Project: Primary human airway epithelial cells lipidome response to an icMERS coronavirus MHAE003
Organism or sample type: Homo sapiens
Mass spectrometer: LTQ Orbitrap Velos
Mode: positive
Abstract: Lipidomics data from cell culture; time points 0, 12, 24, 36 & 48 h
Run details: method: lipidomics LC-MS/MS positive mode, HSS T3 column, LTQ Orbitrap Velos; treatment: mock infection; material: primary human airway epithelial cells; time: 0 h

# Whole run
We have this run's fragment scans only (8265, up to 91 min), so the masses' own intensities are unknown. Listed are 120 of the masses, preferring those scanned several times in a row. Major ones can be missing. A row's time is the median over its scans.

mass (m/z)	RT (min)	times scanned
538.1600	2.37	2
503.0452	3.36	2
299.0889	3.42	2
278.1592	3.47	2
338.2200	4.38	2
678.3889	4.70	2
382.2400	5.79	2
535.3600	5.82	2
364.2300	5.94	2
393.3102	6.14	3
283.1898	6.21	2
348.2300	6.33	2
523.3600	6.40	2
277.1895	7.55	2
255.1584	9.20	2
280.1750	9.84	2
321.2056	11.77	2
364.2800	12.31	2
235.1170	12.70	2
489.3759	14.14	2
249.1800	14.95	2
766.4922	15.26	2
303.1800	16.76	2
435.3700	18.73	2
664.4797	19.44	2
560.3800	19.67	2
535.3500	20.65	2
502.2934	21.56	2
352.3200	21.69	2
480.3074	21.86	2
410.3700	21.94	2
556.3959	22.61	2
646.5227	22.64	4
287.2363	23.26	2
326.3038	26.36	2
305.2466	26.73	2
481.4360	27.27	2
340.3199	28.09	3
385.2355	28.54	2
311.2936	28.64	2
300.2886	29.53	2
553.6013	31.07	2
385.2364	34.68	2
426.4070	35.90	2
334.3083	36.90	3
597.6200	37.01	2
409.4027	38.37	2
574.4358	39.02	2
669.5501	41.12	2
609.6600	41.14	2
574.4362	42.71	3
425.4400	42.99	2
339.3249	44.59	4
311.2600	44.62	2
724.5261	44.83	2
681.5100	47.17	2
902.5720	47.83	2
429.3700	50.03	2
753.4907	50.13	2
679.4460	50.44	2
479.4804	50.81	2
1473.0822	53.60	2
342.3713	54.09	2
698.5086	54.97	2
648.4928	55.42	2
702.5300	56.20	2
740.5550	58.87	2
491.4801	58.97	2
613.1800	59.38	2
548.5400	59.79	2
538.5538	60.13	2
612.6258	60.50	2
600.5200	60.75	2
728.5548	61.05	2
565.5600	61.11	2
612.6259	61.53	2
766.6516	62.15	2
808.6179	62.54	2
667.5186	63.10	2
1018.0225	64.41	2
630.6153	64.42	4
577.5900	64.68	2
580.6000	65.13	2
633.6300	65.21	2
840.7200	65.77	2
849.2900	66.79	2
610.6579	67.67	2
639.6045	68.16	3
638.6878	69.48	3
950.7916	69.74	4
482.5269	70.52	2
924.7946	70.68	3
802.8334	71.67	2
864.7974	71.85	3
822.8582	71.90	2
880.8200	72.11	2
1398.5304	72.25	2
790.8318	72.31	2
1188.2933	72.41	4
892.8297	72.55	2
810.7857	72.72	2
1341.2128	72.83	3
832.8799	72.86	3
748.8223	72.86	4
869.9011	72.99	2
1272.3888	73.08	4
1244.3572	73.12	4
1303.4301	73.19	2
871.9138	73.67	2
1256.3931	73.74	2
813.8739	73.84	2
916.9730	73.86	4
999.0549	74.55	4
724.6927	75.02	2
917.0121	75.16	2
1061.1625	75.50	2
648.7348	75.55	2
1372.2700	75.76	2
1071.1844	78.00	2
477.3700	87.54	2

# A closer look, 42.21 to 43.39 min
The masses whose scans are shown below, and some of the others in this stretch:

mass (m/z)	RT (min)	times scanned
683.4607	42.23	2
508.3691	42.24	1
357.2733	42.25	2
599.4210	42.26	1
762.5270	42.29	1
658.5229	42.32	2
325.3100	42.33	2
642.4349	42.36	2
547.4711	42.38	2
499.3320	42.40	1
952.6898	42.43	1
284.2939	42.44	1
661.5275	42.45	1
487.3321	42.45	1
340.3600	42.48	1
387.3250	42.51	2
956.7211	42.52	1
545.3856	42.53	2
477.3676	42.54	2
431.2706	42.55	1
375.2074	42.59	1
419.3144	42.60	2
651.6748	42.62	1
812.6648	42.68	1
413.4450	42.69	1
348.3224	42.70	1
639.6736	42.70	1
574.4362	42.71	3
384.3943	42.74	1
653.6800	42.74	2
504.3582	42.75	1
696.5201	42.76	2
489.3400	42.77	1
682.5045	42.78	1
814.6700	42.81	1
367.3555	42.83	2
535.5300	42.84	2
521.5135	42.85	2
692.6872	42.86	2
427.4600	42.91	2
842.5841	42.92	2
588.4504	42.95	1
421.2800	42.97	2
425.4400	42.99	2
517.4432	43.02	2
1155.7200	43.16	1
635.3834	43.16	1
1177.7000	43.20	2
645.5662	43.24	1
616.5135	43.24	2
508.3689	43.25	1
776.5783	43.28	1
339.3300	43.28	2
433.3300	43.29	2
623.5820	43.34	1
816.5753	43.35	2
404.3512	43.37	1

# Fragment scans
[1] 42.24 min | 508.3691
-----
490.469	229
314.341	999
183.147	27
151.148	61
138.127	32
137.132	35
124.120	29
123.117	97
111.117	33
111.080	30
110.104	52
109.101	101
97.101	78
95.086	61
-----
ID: By mass alone: 151.148 C11H19+, 123.117 C9H15+, 109.101 C8H13+, 97.101 C7H13+, 95.086 C7H11+.

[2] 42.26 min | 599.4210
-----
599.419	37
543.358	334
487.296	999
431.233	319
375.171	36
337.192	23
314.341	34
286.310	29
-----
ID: Fragments: 543.358 C33H52O4P+, 487.296 C29H44O4P+, 431.233 C25H36O4P+. Likely formula C37H59O4P ([M+H]+, ion C37H60O4P+).

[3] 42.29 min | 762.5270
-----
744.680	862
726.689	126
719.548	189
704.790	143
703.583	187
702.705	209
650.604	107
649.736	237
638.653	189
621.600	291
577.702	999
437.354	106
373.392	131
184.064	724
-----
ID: Tentative composition C40H77NO10P+. This scan alone may not settle the call. Some main peaks are unassigned, so the spectrum may be mixed.

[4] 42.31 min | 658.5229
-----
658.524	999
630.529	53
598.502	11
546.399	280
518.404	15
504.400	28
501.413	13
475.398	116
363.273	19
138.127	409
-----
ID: Likely inorganic or metal-containing ion. This scan alone may not settle the call.

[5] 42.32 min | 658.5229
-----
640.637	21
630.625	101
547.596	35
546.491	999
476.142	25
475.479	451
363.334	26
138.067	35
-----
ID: Likely inorganic or metal-containing ion. This scan alone may not settle the call.

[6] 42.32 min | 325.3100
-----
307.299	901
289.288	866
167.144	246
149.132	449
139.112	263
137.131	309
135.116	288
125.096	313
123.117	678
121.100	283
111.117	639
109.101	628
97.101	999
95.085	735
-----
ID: Peaks explained: 307.299 C21H39O+, 97.101 C7H13+. Likely formula C21H40O2 ([M+H]+, ion C21H41O2+). Likely class: Fatty Acyls.

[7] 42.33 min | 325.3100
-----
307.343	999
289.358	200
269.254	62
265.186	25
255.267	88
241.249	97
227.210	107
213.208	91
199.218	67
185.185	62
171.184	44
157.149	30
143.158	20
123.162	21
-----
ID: Ion formula C21H41O2+; adduct and structure open. This scan alone may not settle the call. Some main peaks are unassigned, so the spectrum may be mixed.

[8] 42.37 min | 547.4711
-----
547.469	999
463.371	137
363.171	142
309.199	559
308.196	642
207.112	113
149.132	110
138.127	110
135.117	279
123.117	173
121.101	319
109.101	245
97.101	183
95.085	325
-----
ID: Assigned product ions: 135.117 C10H15+, 121.101 C9H13+, 109.101 C8H13+, 95.085 C7H11+. Tentative composition C35H63O4+.

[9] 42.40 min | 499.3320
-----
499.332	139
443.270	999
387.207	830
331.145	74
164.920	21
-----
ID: Peaks explained: 443.270 C27H40O3P+, 387.207 C23H32O3P+, 331.145 C19H24O3P+. Tentative composition C31H48O3P+. Likely class: Benzene and substituted derivatives.

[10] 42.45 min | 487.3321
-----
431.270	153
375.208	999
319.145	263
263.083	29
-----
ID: Fragments: 431.270 C26H40O3P+, 375.208 C22H32O3P+, 319.145 C18H24O3P+. Likely formula C30H47O3P ([M+H]+, ion C30H48O3P+). Likely class: Benzene and substituted derivatives.
Chance of each structure for C30H47O3P [M+H]+: CCP(=O)(Oc1ccc(C(C)(C)C)cc1C(C)(C)C)Oc1ccc(C(C)(C)C)cc1C(C)(C)C (in silico), p=0.08; bis(2,4-ditert-butyl-6-methylphenyl) hydrogen phosphite, Cc1cc(C(C)(C)C)cc(C(C)(C)C)c1OP(O)Oc1c(C)cc(C(C)(C)C)cc1C(C)(C)C, p=0.06; bis(2,4-ditert-butylphenyl) ethyl phosphite, CCOP(Oc1ccc(C(C)(C)C)cc1C(C)(C)C)Oc1ccc(C(C)(C)C)cc1C(C)(C)C, p=0.04; bis(2,6-ditert-butyl-4-methylphenyl) hydrogen phosphite, Cc1cc(C(C)(C)C)c(OP(O)Oc2c(C(C)(C)C)cc(C)cc2C(C)(C)C)c(C(C)(C)C)c1, p=0.04; none of these, p=0.78

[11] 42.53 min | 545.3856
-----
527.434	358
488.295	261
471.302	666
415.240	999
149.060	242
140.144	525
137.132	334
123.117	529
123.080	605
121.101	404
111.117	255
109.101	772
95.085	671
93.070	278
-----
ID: By mass alone: 140.144 C9H18N+, 123.117 C9H15+, 121.101 C9H13+, 109.101 C8H13+, 95.085 C7H11+.

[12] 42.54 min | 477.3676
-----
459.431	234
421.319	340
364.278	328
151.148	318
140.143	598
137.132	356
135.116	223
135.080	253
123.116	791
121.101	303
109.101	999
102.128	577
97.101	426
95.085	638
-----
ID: Formula candidates: C28H49N2O4+ 0.42. By mass alone: 140.143 C9H18N+, 123.116 C9H15+, 109.101 C8H13+, 102.128 C6H16N+, 95.085 C7H11+.

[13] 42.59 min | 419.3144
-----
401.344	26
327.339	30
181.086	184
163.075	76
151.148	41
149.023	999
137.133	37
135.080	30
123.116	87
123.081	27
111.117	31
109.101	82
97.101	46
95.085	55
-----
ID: Assigned product ions: 181.086 C10H13O3+, 149.023 C8H5O3+. Likely formula C26H42O4 ([M+H]+, ion C26H43O4+).

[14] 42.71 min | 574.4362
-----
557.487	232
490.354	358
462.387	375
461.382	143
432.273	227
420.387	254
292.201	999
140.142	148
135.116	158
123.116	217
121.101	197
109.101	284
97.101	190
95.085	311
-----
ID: By mass alone: 123.116 C9H15+, 121.101 C9H13+, 109.101 C8H13+, 97.101 C7H13+, 95.085 C7H11+.

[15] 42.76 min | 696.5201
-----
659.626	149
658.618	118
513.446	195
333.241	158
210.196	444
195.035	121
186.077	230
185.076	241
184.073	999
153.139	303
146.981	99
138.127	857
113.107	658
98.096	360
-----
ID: By mass alone: 153.139 C9H17N2+, 138.127 C9H16N+, 113.107 C6H13N2+, 98.096 C6H12N+.

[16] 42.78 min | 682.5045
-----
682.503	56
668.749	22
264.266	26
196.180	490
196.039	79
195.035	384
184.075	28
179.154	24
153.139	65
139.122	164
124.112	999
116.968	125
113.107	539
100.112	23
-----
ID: By mass alone: 153.139 C9H17N2+, 139.122 C8H15N2+, 124.112 C8H14N+, 113.107 C6H13N2+.

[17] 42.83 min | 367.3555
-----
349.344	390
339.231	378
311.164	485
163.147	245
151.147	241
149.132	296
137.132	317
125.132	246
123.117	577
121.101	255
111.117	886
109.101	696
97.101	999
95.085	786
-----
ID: Tentatively the lipid FA 24:1 (C24H46O2, [M+H]+). This scan alone may not settle the call.

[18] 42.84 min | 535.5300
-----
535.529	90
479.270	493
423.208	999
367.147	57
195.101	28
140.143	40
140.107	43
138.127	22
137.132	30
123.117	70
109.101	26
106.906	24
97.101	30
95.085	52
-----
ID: By mass alone: 123.117 C9H15+, 95.085 C7H11+.

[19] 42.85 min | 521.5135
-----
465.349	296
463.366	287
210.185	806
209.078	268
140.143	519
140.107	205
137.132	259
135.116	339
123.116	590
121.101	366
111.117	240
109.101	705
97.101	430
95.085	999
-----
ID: Formula candidates: C32H65N4O+ 0.12. By mass alone: 140.143 C9H18N+, 123.116 C9H15+, 109.101 C8H13+, 97.101 C7H13+, 95.085 C7H11+.

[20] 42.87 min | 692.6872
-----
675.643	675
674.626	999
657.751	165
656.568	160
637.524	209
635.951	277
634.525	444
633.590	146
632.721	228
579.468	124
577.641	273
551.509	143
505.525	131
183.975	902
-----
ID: Likely inorganic or metal-containing ion.

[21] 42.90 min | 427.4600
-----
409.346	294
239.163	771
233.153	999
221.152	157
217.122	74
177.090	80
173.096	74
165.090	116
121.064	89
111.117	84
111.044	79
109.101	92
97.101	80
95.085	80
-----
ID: By mass alone: 111.117 C8H15+, 109.101 C8H13+, 97.101 C7H13+, 95.085 C7H11+.

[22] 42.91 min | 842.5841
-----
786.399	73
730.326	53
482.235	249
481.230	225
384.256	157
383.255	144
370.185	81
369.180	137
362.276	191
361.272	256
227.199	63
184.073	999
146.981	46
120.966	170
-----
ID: Assigned ions: 369.180 C19H30O5P+, 361.272 C23H37O3+, 184.073 C5H15NO4P+. Tentative composition C46H85NO10P+.

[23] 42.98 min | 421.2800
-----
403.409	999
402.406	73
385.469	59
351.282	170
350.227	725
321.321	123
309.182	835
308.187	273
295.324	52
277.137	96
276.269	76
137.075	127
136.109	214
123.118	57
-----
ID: Tentative composition C27H37N2O2+. This scan alone may not settle the call.

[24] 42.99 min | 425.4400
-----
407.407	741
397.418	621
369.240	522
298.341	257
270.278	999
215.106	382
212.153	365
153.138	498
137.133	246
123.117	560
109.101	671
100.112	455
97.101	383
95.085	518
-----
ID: By mass alone: 153.138 C9H17N2+, 123.117 C9H15+, 109.101 C8H13+, 100.112 C6H14N+, 95.085 C7H11+.

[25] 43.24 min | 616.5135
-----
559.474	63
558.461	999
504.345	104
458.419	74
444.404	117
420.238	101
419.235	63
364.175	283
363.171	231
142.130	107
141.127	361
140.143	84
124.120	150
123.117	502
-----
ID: By mass alone: 140.143 C9H18N+, 123.117 C9H15+.

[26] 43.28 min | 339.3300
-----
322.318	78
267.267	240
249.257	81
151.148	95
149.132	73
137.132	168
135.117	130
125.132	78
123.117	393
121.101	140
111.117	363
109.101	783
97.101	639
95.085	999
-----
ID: By mass alone: 123.117 C9H15+, 111.117 C8H15+, 109.101 C8H13+, 97.101 C7H13+, 95.085 C7H11+.

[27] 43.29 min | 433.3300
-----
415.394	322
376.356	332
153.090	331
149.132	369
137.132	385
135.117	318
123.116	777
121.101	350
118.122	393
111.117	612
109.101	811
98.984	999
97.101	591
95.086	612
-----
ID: Assigned product ions: 137.132 C10H17+, 123.116 C9H15+, 111.117 C8H15+, 109.101 C8H13+, 97.101 C7H13+, 95.086 C7H11+. Tentative composition C27H45O4+.

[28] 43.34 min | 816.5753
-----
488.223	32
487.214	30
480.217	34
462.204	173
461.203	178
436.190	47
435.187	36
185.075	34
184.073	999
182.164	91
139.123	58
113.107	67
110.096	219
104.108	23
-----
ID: By mass alone: 139.123 C8H15N2+, 113.107 C6H13N2+, 110.096 C7H12N+.

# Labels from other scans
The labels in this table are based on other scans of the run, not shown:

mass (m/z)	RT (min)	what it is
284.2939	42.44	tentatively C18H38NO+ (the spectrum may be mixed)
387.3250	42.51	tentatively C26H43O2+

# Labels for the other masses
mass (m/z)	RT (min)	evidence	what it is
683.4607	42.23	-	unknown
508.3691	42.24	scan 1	unknown
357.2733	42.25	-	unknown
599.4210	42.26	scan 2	probably C37H59O4P [M+H]+
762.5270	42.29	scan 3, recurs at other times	tentatively C40H77NO10P+ (the spectrum may be mixed) (perhaps background, or a peak's tail)
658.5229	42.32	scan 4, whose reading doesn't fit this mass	unknown
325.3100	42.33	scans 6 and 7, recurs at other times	probably C21H40O2 [M+H]+ (perhaps background, or a peak's tail)
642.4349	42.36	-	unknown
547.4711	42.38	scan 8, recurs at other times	tentatively C35H63O4+ (perhaps background, or a peak's tail)
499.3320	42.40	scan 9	tentatively C31H48O3P+
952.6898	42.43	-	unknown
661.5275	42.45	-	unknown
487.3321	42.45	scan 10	probably C30H47O3P [M+H]+
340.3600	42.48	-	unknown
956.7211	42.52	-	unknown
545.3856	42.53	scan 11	unknown
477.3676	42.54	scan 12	unknown
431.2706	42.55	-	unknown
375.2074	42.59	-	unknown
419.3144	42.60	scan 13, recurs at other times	probably C26H42O4 [M+H]+ (perhaps background, or a peak's tail)
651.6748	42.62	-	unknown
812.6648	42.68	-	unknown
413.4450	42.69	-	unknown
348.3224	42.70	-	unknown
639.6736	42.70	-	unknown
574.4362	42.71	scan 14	unknown
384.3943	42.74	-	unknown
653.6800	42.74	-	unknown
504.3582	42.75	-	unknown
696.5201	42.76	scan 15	unknown
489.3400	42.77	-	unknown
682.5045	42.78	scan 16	unknown
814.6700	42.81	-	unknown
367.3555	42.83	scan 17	tentatively FA 24:1, C24H46O2 [M+H]+
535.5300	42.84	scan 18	unknown
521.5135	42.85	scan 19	unknown
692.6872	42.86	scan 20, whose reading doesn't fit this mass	unknown
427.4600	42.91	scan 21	unknown
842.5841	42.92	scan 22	tentatively C46H85NO10P+
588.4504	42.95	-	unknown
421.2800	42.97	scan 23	tentatively C27H37N2O2+
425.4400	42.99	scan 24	unknown
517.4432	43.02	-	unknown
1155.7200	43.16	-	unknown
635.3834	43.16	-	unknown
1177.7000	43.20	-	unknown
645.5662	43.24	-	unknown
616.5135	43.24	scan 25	unknown
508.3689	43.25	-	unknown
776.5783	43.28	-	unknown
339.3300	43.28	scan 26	unknown
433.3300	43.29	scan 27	tentatively C27H45O4+
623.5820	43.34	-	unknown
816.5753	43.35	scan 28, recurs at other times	unknown (perhaps background, or a peak's tail)
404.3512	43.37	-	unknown